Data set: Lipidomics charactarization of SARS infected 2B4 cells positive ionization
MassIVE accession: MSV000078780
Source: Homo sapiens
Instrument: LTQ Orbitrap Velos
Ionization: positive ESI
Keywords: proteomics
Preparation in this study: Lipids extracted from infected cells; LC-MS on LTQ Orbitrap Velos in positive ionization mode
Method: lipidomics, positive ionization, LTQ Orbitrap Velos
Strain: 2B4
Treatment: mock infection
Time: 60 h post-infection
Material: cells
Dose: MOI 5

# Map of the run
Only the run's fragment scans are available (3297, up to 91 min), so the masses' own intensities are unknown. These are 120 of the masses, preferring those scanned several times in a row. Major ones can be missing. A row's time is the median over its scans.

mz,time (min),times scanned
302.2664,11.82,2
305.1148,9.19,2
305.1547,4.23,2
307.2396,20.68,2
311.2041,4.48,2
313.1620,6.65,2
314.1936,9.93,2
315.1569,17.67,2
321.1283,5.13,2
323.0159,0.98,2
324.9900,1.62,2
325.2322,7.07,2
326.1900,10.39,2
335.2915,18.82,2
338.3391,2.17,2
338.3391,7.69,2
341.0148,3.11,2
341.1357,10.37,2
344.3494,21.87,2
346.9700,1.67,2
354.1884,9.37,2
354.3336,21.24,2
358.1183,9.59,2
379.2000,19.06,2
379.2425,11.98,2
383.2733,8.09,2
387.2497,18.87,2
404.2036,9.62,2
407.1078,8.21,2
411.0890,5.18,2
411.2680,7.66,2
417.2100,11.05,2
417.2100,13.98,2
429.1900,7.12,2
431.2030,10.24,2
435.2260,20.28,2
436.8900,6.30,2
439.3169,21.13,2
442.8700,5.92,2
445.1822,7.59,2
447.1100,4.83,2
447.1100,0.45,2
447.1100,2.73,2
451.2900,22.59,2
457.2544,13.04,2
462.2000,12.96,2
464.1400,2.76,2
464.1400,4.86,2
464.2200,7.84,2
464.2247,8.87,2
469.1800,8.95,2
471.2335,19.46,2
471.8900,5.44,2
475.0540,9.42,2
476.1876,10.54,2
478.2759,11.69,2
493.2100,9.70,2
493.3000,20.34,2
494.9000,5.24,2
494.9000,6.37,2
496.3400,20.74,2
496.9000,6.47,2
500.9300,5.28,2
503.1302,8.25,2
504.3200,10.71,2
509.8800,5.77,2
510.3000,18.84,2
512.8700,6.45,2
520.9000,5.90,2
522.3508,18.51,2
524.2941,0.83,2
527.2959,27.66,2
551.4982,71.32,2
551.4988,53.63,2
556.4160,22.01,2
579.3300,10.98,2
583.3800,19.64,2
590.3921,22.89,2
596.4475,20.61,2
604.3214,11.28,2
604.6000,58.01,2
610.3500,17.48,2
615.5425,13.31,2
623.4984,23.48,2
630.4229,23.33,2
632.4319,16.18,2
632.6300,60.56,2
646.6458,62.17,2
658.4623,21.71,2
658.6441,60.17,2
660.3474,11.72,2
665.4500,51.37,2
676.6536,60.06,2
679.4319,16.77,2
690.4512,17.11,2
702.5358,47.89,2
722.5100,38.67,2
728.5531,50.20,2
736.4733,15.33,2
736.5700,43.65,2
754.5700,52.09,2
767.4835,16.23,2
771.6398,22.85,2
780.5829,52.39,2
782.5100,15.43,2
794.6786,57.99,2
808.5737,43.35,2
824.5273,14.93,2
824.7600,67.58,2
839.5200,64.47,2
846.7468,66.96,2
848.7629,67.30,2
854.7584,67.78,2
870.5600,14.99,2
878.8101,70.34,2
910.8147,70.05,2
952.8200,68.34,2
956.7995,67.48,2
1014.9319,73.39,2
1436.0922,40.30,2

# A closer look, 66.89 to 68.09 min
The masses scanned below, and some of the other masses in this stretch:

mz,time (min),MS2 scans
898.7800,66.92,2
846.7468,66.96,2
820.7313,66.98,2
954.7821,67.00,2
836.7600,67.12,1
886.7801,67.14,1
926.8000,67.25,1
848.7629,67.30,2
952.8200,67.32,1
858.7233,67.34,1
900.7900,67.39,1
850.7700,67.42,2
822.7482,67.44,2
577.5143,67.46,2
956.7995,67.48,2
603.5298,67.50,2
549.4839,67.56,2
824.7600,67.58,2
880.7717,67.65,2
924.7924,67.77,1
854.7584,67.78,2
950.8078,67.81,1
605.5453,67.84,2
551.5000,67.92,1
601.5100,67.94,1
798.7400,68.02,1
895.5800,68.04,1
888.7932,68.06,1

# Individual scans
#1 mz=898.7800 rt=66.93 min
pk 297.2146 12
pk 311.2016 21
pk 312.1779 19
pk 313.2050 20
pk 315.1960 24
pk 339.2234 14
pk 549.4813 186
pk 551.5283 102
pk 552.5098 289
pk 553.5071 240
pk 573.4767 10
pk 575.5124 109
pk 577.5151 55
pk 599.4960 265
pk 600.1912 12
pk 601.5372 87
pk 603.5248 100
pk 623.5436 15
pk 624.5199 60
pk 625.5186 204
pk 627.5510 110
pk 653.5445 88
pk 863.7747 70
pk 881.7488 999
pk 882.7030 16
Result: The ion is C57H104NO6+.

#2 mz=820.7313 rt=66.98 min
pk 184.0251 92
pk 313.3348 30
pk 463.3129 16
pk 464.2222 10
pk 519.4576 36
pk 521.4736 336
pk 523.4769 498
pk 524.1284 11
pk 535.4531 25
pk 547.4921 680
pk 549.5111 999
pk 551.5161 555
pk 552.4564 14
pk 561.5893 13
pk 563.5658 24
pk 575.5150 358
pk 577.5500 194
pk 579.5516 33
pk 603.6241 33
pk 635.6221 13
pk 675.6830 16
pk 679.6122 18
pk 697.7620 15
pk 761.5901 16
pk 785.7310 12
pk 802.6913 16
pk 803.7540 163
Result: The ion is C51H98NO6+. This scan alone may not settle the call.

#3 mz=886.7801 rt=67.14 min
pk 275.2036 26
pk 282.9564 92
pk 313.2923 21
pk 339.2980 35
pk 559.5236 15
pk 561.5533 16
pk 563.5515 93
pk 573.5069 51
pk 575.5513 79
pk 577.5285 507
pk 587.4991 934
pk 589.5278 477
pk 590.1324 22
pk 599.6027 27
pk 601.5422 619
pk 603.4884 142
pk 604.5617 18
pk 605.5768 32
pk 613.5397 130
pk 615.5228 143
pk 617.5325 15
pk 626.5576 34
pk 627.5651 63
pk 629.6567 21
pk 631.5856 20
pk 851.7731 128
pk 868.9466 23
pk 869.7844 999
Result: Best ion formula, uncertain: C56H104NO6+.

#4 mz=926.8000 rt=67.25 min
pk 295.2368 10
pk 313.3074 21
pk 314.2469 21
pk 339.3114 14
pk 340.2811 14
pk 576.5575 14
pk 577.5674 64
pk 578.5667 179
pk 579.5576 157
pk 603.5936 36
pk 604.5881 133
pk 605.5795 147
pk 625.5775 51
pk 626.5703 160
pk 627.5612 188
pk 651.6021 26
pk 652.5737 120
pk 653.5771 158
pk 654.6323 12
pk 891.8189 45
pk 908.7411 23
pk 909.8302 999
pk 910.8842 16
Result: Best ion formula, uncertain: C59H106NO6+. What was isolated is the M+2 isotope of that ion.

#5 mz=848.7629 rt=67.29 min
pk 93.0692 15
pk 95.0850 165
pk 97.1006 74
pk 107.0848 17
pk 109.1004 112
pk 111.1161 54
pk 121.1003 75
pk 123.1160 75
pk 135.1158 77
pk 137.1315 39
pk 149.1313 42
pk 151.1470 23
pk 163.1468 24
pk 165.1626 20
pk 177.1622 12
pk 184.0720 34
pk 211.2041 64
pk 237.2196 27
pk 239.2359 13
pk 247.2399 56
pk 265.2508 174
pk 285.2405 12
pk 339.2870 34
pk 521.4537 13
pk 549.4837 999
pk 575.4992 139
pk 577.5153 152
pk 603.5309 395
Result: Level 3: TG 50:2 | C53H98O6 | [M+NH4]+. Only the total of carbons and double bonds is known.
Assigned peaks: 95.0850: C7H11+; 97.1006: C7H13+; 109.1004: C8H13+; 111.1161: C8H15+; 121.1003: C9H13+; 123.1160: C9H15+; 135.1158: C10H15+; 149.1313: C11H17+; 211.2041: C14H27O+; 247.2399: C18H31+; 265.2508: C18H33O+; 549.4837: C35H65O4+; 575.4992: C37H67O4+; 577.5153: C37H69O4+; 603.5309: C39H71O4+

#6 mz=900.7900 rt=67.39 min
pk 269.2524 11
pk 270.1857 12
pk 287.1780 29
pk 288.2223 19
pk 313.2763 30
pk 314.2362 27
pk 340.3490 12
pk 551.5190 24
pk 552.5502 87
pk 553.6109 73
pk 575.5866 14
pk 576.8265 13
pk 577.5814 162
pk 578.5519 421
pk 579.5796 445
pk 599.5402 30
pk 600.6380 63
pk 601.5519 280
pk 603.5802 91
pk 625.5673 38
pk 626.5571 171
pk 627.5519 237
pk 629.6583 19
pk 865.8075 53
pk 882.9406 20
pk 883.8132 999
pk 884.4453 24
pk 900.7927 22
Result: Best ion formula, uncertain: C57H106NO6+. This scan alone may not settle the call.

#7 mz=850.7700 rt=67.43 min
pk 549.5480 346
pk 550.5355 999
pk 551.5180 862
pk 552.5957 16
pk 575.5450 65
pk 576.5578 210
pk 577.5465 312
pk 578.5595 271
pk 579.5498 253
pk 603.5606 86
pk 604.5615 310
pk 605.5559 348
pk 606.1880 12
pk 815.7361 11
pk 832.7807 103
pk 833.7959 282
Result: Best ion formula, uncertain: C53H102NO6+. What was isolated is the M+2 isotope of that ion.

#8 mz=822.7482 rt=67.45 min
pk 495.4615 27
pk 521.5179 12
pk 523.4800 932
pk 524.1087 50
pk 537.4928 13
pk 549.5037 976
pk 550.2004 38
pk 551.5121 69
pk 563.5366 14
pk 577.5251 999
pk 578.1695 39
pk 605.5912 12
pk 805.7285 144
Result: The ion is C51H100NO6+. This scan alone may not settle the call.

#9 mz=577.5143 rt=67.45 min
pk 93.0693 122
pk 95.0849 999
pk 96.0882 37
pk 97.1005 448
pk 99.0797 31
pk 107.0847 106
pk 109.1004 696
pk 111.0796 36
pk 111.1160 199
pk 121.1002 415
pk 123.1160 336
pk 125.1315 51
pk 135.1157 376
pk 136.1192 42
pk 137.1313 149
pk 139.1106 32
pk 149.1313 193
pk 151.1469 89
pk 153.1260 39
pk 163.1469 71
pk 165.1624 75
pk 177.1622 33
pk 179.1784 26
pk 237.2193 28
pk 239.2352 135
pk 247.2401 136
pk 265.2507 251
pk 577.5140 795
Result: The ion is C37H69O4+.
Assigned peaks: 93.0693: C7H9+; 95.0849: C7H11+; 97.1005: C7H13+; 107.0847: C8H11+; 109.1004: C8H13+; 111.1160: C8H15+; 121.1002: C9H13+; 123.1160: C9H15+; 125.1315: C9H17+; 135.1157: C10H15+; 137.1313: C10H17+; 149.1313: C11H17+; 151.1469: C11H19+; 163.1469: C12H19+; 165.1624: C12H21+; 239.2352: C16H31O+; 247.2401: C18H31+; 265.2507: C18H33O+; 577.5140: C37H69O4+ (precursor)

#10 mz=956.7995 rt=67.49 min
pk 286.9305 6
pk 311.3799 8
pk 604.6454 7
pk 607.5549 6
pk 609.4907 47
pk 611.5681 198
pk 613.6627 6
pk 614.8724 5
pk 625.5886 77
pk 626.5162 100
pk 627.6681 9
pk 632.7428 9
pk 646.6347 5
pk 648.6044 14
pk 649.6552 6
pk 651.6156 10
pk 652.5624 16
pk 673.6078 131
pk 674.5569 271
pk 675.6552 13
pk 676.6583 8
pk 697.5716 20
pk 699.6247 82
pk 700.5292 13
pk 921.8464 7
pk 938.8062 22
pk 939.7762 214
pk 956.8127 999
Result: Best ion formula, uncertain: C63H106NO5+. This scan alone may not settle the call.
Assigned peaks: 625.5886: C43H77O2+; 648.6044: C45H78NO+; 652.5624: C43H74NO3+; 673.6078: C44H81O4+; 674.5569: C46H74O3+•; 697.5716: C45H77O5+; 699.6247: C46H83O4+; 939.7762: C63H103O5+ (NH3 lost)

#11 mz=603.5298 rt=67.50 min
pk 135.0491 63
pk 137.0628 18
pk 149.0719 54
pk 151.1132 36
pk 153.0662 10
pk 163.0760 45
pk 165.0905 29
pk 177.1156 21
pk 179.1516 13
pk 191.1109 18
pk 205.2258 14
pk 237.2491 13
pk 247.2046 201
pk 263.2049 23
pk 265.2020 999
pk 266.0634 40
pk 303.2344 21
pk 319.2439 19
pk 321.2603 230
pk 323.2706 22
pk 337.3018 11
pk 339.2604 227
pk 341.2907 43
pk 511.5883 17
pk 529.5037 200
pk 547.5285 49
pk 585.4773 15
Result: Best ion formula, uncertain: C39H71O4+.

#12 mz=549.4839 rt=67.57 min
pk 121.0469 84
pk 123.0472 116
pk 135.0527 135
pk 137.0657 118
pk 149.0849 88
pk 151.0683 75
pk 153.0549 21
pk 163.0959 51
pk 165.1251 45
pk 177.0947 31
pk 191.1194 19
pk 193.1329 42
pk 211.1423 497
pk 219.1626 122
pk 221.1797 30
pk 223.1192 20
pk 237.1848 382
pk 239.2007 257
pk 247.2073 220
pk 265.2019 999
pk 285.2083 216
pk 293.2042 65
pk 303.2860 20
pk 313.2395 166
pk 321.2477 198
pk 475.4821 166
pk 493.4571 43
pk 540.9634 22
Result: The ion is C35H65O4+. This scan alone may not settle the call.

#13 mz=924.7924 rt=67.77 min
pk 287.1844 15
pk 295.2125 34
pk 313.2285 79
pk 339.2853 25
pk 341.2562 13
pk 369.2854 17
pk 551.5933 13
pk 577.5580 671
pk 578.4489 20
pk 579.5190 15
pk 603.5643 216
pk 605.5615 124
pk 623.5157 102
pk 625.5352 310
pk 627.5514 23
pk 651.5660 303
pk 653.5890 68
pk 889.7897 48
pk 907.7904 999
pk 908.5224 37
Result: Best ion formula, uncertain: C59H106NO6+. This scan alone may not settle the call.
Assigned peaks: 605.5615: C43H73O+; 625.5352: C38H73O6+; 651.5660: C44H75O3+; 907.7904: C59H105NO5+•

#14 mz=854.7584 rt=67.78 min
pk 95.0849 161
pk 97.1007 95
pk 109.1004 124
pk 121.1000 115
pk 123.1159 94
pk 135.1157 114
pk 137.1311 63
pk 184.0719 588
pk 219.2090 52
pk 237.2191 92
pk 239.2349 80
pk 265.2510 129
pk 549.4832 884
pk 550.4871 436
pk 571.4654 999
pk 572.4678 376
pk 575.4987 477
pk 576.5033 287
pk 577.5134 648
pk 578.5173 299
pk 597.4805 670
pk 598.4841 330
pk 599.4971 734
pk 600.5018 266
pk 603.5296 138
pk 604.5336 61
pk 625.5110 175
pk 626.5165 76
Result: By mass alone: 137.1311 C10H17+, 135.1157 C10H15+, 123.1159 C9H15+, 121.1000 C9H13+, 109.1004 C8H13+, 97.1007 C7H13+, 95.0849 C7H11+.

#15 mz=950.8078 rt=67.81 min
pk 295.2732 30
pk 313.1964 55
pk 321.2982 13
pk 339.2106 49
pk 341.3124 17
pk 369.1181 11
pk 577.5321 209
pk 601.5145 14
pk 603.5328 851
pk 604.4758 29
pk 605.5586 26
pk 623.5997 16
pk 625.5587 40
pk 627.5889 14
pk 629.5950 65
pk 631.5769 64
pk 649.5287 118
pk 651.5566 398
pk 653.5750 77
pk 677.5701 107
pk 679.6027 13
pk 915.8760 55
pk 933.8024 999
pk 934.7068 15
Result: The ion is C61H108NO6+.

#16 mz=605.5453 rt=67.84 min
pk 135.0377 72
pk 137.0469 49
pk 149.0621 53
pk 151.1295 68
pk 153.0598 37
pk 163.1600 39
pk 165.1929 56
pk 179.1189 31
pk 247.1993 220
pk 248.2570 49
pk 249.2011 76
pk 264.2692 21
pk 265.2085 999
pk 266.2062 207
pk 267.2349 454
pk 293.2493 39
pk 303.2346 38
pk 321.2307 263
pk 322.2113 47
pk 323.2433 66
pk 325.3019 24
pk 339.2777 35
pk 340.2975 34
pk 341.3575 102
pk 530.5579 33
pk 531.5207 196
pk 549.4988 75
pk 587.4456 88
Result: The ion is C39H73O4+. This scan alone may not settle the call.

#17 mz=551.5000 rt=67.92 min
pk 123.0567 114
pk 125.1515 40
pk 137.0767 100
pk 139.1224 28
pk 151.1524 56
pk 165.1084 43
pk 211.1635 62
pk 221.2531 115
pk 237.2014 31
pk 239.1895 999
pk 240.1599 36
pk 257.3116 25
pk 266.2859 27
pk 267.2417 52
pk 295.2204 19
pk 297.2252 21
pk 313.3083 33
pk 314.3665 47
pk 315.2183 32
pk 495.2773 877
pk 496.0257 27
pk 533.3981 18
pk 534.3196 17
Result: Best ion formula, uncertain: C35H67O4+. This scan alone may not settle the call.

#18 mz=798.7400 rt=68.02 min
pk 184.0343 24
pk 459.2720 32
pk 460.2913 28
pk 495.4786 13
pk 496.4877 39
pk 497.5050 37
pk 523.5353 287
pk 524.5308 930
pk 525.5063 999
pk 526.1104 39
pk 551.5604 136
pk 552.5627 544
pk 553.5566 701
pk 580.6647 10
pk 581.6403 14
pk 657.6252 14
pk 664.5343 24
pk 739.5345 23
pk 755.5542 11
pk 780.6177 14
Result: Best ion formula, uncertain: C49H98NO6+. What was isolated is the M+2 isotope of that ion.

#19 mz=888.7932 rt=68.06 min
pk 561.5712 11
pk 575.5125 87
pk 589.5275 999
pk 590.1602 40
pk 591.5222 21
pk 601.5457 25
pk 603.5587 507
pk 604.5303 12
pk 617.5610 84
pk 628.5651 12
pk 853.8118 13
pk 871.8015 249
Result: Best ion formula, uncertain: C56H106NO6+.

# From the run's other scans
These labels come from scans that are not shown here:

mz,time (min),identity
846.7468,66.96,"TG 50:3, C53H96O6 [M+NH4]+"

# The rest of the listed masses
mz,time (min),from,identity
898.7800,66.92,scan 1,probably C57H104NO6+
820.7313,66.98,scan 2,probably C51H98NO6+
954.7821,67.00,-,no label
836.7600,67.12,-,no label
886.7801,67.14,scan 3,tentatively C56H104NO6+
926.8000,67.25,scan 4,perhaps an isotope peak of C59H106NO6+
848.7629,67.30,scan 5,"TG 50:2, C53H98O6 [M+NH4]+"
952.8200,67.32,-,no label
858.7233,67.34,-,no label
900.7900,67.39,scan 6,tentatively C57H106NO6+
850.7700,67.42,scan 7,perhaps an isotope peak of C53H102NO6+
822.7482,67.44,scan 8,probably C51H100NO6+
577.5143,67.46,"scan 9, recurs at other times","C37H69O4+ (perhaps background, or a peak's tail)"
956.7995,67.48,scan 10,tentatively C63H106NO5+
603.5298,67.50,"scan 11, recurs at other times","tentatively C39H71O4+ (perhaps background, or a peak's tail)"
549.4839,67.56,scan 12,probably C35H65O4+
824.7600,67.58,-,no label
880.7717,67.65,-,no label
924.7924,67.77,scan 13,tentatively C59H106NO6+
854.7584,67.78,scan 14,no label
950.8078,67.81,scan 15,probably C61H108NO6+
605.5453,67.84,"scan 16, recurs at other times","probably C39H73O4+ (perhaps background, or a peak's tail)"
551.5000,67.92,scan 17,tentatively C35H67O4+
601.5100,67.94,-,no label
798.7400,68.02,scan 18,perhaps an isotope peak of C49H98NO6+
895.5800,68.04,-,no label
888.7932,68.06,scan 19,tentatively C56H106NO6+